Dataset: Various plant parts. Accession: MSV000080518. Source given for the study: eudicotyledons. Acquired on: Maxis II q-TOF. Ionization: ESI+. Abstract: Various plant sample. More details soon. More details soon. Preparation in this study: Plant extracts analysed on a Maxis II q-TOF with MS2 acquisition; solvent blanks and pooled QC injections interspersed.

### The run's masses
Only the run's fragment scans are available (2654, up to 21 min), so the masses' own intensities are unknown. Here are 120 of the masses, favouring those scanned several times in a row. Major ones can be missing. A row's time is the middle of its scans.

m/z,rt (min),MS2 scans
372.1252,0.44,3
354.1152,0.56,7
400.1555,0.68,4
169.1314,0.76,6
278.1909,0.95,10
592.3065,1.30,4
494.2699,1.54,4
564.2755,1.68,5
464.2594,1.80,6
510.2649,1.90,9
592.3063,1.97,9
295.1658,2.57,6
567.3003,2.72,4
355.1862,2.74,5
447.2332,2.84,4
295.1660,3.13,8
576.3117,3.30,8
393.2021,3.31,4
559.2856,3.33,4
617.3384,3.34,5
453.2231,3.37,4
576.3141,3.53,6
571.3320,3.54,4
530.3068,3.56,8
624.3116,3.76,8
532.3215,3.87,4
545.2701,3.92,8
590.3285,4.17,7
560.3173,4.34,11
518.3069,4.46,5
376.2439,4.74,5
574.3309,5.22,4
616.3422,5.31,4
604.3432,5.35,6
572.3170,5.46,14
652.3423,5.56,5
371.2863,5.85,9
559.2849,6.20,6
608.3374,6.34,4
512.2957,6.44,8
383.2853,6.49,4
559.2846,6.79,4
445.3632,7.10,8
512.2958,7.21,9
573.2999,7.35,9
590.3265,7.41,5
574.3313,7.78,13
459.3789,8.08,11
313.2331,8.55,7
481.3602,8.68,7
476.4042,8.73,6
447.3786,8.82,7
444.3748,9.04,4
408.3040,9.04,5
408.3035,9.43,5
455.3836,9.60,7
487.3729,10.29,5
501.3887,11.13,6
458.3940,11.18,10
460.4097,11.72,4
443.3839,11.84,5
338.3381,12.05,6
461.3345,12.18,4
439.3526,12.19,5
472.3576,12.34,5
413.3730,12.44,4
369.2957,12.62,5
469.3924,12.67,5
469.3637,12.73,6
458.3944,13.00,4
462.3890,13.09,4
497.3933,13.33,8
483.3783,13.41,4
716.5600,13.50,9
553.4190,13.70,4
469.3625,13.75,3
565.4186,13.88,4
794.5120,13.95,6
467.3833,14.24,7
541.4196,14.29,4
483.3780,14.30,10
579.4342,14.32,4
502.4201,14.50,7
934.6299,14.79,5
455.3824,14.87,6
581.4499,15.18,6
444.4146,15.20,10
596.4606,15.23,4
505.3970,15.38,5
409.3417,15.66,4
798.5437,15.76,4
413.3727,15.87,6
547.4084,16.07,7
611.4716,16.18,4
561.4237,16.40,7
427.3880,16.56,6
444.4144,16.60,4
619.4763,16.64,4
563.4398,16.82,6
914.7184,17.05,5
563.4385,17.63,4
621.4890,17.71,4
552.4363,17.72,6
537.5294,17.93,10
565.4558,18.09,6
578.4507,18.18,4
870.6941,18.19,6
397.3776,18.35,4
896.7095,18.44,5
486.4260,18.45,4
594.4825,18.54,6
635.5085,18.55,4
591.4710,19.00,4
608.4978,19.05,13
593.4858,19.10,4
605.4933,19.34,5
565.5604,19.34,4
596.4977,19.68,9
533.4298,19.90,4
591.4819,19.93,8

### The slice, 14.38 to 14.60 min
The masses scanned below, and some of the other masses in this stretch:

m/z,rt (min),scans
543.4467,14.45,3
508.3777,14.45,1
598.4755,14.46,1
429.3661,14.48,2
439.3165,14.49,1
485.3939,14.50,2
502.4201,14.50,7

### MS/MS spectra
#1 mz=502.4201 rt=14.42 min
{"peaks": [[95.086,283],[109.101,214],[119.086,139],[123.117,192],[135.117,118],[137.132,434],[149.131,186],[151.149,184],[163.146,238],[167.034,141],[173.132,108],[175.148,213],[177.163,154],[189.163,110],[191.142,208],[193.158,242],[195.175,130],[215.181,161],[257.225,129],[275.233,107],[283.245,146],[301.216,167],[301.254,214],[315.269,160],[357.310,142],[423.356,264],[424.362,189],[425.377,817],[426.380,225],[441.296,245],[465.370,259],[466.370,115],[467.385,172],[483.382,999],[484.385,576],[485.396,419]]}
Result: C32H56NO3+; most likely C32H52O3 as [M+NH4]+. No structure assigned. A better scan would help confirm this.
Peak assignments: 95.086: C7H11+ | 109.101: C8H13+ | 119.086: C9H11+ | 137.132: C10H17+ | 151.149: C11H19+ | 173.132: C13H17+ | 177.163: C13H21+ | 189.163: C14H21+ | 191.142: C13H19O+ | 193.158: C13H21O+ | 195.175: C13H23O+ | 215.181: C16H23+ | 257.225: C19H29+ | 301.216: C20H29O2+ | 301.254: C21H33O+ | 315.269: C22H35O+ | 425.377: C30H49O+ (C2H7NO2 lost) | 467.385: C32H51O2+ (H2O + NH3 lost) | 485.396: C32H53O3+ (NH3 lost)

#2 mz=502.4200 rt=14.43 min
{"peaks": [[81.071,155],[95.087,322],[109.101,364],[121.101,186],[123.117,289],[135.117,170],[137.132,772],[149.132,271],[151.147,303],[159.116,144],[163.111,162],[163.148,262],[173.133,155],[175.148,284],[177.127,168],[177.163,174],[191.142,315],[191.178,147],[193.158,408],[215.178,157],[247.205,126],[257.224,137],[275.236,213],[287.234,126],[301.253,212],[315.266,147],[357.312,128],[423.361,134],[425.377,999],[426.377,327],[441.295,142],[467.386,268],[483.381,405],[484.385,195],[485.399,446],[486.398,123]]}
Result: Composition C32H56NO3+; not identified further. A better scan would help confirm this.
Peak assignments: 81.071: C6H9+ | 95.087: C7H11+ | 109.101: C8H13+ | 137.132: C10H17+ | 151.147: C11H19+ | 159.116: C12H15+ | 163.111: C11H15O+ | 173.133: C13H17+ | 177.127: C12H17O+ | 177.163: C13H21+ | 191.142: C13H19O+ | 193.158: C13H21O+ | 215.178: C16H23+ | 247.205: C17H27O+ | 257.224: C19H29+ | 275.236: C19H31O+ | 287.234: C20H31O+ | 301.253: C21H33O+ | 315.266: C22H35O+ | 357.312: C25H41O+ | 423.361: C30H47O+ | 425.377: C30H49O+ (C2H7NO2 lost) | 426.377: C29H48NO+ (C3H8O2 lost) | 467.386: C32H51O2+ (H2O + NH3 lost) | 485.399: C32H53O3+ (NH3 lost) | 486.398: C31H52NO3+ (CH4 lost)

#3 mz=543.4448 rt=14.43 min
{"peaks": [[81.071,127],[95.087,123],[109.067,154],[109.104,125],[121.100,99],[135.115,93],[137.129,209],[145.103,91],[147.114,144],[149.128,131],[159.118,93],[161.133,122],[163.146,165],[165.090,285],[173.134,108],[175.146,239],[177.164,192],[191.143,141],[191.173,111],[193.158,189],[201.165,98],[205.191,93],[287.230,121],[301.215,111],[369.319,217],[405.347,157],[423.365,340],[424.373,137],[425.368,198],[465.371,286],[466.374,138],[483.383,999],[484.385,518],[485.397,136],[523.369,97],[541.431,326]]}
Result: Low-mass fragments fit 81.071 C6H9+. No confident formula. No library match.

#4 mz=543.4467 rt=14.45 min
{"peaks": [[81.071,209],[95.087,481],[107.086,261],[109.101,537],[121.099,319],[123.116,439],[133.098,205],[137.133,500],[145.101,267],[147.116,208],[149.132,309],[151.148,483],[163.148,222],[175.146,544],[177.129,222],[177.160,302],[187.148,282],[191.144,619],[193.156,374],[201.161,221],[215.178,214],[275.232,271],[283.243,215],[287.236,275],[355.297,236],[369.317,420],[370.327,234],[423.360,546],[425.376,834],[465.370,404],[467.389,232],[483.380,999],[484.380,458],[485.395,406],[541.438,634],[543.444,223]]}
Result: Low-mass fragments fit 137.133 C10H17+, 107.086 C8H11+, 95.087 C7H11+, 81.071 C6H9+. No confident formula. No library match.

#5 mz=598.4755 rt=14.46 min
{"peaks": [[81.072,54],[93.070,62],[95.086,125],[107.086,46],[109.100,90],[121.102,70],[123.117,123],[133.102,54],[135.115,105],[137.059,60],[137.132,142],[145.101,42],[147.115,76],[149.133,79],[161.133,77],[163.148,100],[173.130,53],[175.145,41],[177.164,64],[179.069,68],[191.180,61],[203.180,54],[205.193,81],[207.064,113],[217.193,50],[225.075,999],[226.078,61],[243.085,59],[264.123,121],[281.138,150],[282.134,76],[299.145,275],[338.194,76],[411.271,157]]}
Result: Low-mass fragments fit 95.086 C7H11+, 81.072 C6H9+. No confident formula. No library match.

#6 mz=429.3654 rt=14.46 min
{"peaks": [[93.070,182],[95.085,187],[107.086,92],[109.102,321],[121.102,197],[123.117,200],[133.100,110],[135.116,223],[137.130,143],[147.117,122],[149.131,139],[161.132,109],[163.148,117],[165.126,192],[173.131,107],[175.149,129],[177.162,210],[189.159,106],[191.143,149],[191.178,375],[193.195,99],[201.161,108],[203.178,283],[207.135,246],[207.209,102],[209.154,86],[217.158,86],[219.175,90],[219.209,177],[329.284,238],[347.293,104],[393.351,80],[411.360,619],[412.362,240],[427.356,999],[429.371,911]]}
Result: Low-mass fragments fit 109.102 C8H13+, 93.070 C7H9+. Tentative formulas, best first: C24H49N2O4+, score 0.31. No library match.

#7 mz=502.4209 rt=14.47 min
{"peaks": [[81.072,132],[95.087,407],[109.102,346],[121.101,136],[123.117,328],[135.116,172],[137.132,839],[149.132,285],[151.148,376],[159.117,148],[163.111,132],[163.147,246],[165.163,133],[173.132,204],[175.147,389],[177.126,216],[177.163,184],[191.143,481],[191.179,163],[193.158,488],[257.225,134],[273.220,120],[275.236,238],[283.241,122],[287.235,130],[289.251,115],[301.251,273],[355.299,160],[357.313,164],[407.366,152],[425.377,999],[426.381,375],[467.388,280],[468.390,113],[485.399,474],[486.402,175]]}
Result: C32H56NO3+; most likely C32H52O3 as [M+NH4]+. No structure assigned. A better scan would help confirm this.
Peak assignments: 95.087: C7H11+ | 109.102: C8H13+ | 137.132: C10H17+ | 151.148: C11H19+ | 159.117: C12H15+ | 163.111: C11H15O+ | 165.163: C12H21+ | 173.132: C13H17+ | 177.126: C12H17O+ | 177.163: C13H21+ | 191.143: C13H19O+ | 193.158: C13H21O+ | 257.225: C19H29+ | 273.220: C19H29O+ | 275.236: C19H31O+ | 283.241: C21H31+ | 287.235: C20H31O+ | 289.251: C20H33O+ | 301.251: C21H33O+ | 355.299: C25H39O+ | 357.313: C25H41O+ | 407.366: C30H47+ | 425.377: C30H49O+ (C2H7NO2 lost) | 467.388: C32H51O2+ (H2O + NH3 lost) | 485.399: C32H53O3+ (NH3 lost)

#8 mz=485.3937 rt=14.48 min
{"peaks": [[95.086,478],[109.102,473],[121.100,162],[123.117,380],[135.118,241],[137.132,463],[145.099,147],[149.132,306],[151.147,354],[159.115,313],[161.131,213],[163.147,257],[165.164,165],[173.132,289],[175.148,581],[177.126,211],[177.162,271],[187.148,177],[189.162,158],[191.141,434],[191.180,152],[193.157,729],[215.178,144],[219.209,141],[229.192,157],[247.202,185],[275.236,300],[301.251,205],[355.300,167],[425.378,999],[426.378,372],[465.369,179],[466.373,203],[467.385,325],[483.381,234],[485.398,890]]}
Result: Elutes with scan 1, and together they fit one molecule, C32H52O3, as [M+NH4]+ there and [M+H]+ here. The ion is then C32H53O3+.
Peak assignments: 95.086: C7H11+ | 109.102: C8H13+ | 137.132: C10H17+ | 145.099: C11H13+ | 151.147: C11H19+ | 159.115: C12H15+ | 165.164: C12H21+ | 173.132: C13H17+ | 177.126: C12H17O+ | 177.162: C13H21+ | 187.148: C14H19+ | 189.162: C14H21+ | 191.141: C13H19O+ | 193.157: C13H21O+ | 215.178: C16H23+ | 219.209: C16H27+ | 247.202: C17H27O+ | 275.236: C19H31O+ | 301.251: C21H33O+ | 355.300: C25H39O+ | 425.378: C30H49O+ (C2H4O2 lost) | 467.385: C32H51O2+ (H2O lost) | 485.398: precursor

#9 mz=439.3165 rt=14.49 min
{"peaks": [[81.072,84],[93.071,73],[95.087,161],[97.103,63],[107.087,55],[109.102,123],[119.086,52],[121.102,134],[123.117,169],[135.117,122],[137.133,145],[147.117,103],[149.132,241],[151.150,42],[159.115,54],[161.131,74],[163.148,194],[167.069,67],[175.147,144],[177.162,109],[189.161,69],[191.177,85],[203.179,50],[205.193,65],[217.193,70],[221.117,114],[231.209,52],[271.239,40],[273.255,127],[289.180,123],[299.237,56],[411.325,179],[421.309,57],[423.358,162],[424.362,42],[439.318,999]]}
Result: Composition C29H43O3+; not identified further.
Candidates for C29H42O3 [M+H]+, with the chance of each: CC(C)=CCCC(C)=CCCC(C)=CCCC1(C)CCc2c(C=O)c(O)c(C)c(C)c2O1 16% | CC(C)=CCCC(C)=CCCC(C)=CCCC1(C)CCc2c(C)c(OC=O)cc(C)c2O1 3% | CC(C)=CCCC(C)=CCCC(C)=CCCC1(C)CCc2c(C)c(O)c(C=O)c(C)c2O1 3% | something else 78%
Peak assignments: 93.071: C7H9+ | 95.087: C7H11+ | 97.103: C7H13+ | 107.087: C8H11+ | 109.102: C8H13+ | 119.086: C9H11+ | 137.133: C10H17+ | 147.117: C11H15+ | 159.115: C12H15+ | 167.069: C9H11O3+ | 177.162: C13H21+ | 189.161: C14H21+ | 203.179: C15H23+ | 205.193: C15H25+ | 217.193: C16H25+ | 221.117: C13H17O3+ | 231.209: C17H27+ | 271.239: C20H31+ | 273.255: C20H33+ | 289.180: C18H25O3+ | 299.237: C21H31O+ | 411.325: C28H43O2+ (CO lost) | 421.309: C29H41O2+ (H2O lost) | 439.318: precursor

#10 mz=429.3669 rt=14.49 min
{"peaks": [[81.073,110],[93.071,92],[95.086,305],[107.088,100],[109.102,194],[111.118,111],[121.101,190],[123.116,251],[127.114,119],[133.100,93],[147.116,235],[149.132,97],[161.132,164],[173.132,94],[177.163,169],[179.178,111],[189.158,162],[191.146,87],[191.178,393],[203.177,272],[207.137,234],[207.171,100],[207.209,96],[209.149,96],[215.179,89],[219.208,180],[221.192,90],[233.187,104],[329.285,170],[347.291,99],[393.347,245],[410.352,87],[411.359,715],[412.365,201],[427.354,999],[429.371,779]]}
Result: Formula C24H48N2O4 ([M+H]+), rings plus double bonds: 2. No structure assigned.
Peak assignments: 93.071: C7H9+ | 95.086: C7H11+ | 109.102: C8H13+ | 111.118: C8H15+ | 133.100: C10H13+ | 147.116: C11H15+ | 173.132: C13H17+ | 177.163: C13H21+ | 179.178: C13H23+ | 189.158: C9H21N2O2+ | 207.137: C13H19O2+ | 207.171: C9H23N2O3+ | 207.209: C15H27+ | 209.149: C8H21N2O4+ | 215.179: C16H23+ | 219.208: C11H27N2O2+ | 221.192: C15H25O+ | 329.285: C23H37O+ | 393.347: C24H45N2O2+ (2 H2O lost) | 411.359: C24H47N2O3+ (H2O lost) | 429.371: precursor

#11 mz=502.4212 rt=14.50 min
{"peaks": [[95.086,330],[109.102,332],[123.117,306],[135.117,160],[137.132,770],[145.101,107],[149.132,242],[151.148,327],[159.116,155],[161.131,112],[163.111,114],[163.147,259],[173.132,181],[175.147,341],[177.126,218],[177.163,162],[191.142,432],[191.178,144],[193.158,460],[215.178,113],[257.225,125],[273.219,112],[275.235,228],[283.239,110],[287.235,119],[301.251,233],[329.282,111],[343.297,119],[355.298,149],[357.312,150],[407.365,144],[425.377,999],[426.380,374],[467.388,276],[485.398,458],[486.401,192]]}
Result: C32H56NO3+; most likely C32H52O3 as [M+NH4]+. No structure assigned. A better scan would help confirm this.
Peak assignments: 95.086: C7H11+ | 109.102: C8H13+ | 137.132: C10H17+ | 145.101: C11H13+ | 151.148: C11H19+ | 159.116: C12H15+ | 163.111: C11H15O+ | 173.132: C13H17+ | 177.126: C12H17O+ | 177.163: C13H21+ | 191.142: C13H19O+ | 193.158: C13H21O+ | 215.178: C16H23+ | 257.225: C19H29+ | 273.219: C19H29O+ | 275.235: C19H31O+ | 283.239: C21H31+ | 287.235: C20H31O+ | 301.251: C21H33O+ | 329.282: C23H37O+ | 343.297: C24H39O+ | 355.298: C25H39O+ | 357.312: C25H41O+ | 407.365: C30H47+ | 425.377: C30H49O+ (C2H7NO2 lost) | 467.388: C32H51O2+ (H2O + NH3 lost) | 485.398: C32H53O3+ (NH3 lost)

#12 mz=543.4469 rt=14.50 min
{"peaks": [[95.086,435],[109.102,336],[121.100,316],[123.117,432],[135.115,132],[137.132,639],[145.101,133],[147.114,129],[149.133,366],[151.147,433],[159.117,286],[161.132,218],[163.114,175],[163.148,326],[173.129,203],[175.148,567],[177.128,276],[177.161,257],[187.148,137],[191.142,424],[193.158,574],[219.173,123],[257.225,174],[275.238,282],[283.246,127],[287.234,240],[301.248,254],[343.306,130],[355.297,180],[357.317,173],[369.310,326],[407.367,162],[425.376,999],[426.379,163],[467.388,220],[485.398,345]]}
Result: Low-mass fragments fit 109.102 C8H13+, 95.086 C7H11+. Tentative formulas, best first: C35H59O4+, score 0.09. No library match.

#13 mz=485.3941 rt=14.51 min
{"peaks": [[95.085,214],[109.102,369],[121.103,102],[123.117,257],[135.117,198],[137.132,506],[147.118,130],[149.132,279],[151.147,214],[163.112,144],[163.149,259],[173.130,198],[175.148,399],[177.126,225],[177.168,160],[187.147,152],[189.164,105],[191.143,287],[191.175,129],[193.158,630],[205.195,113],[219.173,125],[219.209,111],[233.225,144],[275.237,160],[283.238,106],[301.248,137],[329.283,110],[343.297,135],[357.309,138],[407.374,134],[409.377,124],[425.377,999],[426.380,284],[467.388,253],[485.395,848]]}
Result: Appears at about the same time as scan 1, and the two masses fit one molecule, C32H52O3, as [M+NH4]+ there and [M+H]+ here. Going by this scan only: Low-mass fragments fit 109.102 C8H13+. Tentative formulas, best first: C27H53N2O5+, score 0.44; C32H53O3+, score 0.14. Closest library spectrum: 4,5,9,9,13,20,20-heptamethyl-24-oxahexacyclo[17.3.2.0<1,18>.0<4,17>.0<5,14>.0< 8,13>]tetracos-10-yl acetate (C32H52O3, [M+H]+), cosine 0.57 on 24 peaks; too weak to name it.

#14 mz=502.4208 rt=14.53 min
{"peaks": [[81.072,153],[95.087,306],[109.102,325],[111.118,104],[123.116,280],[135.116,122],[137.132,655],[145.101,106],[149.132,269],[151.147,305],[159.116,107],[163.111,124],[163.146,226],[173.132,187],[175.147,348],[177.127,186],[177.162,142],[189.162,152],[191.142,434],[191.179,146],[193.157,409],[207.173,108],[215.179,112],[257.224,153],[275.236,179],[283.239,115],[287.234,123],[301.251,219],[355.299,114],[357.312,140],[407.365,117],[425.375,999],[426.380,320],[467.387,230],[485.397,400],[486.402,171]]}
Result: Tentative composition C32H56NO3+. Another ion of the same compound would help confirm this.
Peak assignments: 95.087: C7H11+ | 109.102: C8H13+ | 111.118: C8H15+ | 137.132: C10H17+ | 145.101: C11H13+ | 151.147: C11H19+ | 159.116: C12H15+ | 163.111: C11H15O+ | 173.132: C13H17+ | 177.127: C12H17O+ | 177.162: C13H21+ | 189.162: C14H21+ | 191.142: C13H19O+ | 193.157: C13H21O+ | 207.173: C14H23O+ | 215.179: C16H23+ | 257.224: C19H29+ | 275.236: C19H31O+ | 283.239: C21H31+ | 287.234: C20H31O+ | 301.251: C21H33O+ | 355.299: C25H39O+ | 357.312: C25H41O+ | 407.365: C30H47+ | 425.375: C30H49O+ (C2H7NO2 lost) | 467.387: C32H51O2+ (H2O + NH3 lost) | 485.397: C32H53O3+ (NH3 lost)

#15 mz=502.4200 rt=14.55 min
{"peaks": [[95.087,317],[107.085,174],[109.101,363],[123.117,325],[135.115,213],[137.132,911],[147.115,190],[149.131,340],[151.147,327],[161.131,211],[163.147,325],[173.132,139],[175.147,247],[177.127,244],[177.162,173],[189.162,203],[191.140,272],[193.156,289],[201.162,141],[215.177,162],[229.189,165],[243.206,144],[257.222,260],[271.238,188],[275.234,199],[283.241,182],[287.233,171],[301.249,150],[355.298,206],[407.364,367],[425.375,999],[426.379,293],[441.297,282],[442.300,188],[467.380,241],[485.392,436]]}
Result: Tentative composition C32H56NO3+. Another ion of the same compound would help confirm this.
Peak assignments: 95.087: C7H11+ | 107.085: C8H11+ | 109.101: C8H13+ | 137.132: C10H17+ | 147.115: C11H15+ | 151.147: C11H19+ | 173.132: C13H17+ | 177.127: C12H17O+ | 177.162: C13H21+ | 189.162: C14H21+ | 193.156: C13H21O+ | 201.162: C15H21+ | 215.177: C16H23+ | 275.234: C19H31O+ | 283.241: C21H31+ | 301.249: C21H33O+ | 355.298: C25H39O+ | 407.364: C30H47+ | 425.375: C30H49O+ (C2H7NO2 lost)

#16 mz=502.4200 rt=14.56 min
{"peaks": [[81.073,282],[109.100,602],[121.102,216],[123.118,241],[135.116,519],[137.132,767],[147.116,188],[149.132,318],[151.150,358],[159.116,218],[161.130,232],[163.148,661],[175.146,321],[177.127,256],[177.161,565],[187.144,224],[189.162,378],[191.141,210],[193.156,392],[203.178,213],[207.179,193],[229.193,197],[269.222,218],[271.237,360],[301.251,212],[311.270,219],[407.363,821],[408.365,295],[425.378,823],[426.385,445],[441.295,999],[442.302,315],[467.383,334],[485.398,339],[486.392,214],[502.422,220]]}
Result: Tentative composition C32H56NO3+. Another ion of the same compound would help confirm this.
Peak assignments: 109.100: C8H13+ | 137.132: C10H17+ | 147.116: C11H15+ | 159.116: C12H15+ | 177.127: C12H17O+ | 177.161: C13H21+ | 189.162: C14H21+ | 191.141: C13H19O+ | 203.178: C15H23+ | 229.193: C17H25+ | 301.251: C21H33O+ | 311.270: C23H35+ | 407.363: C30H47+ | 425.378: C30H49O+ (C2H7NO2 lost) | 467.383: C32H51O2+ (H2O + NH3 lost) | 485.398: C32H53O3+ (NH3 lost) | 486.392: C31H52NO3+ (CH4 lost) | 502.422: precursor

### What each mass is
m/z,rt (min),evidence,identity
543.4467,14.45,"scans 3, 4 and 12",not assigned
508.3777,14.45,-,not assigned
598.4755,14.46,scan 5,not assigned
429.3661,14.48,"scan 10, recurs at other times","probably C24H48N2O4 [M+H]+ (perhaps background, or a peak's tail)"
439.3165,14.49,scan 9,C29H43O3+
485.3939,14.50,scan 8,probably C32H52O3 [M+H]+
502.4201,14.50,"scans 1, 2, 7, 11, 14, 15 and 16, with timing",probably [M+NH4]+ of the molecule that gives 485.3939 (C32H52O3)

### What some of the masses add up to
- At 14.50 min, 2 masses probably come from one molecule, C32H52O3: 485.3939 [M+H]+ and 502.4201 [M+NH4]+.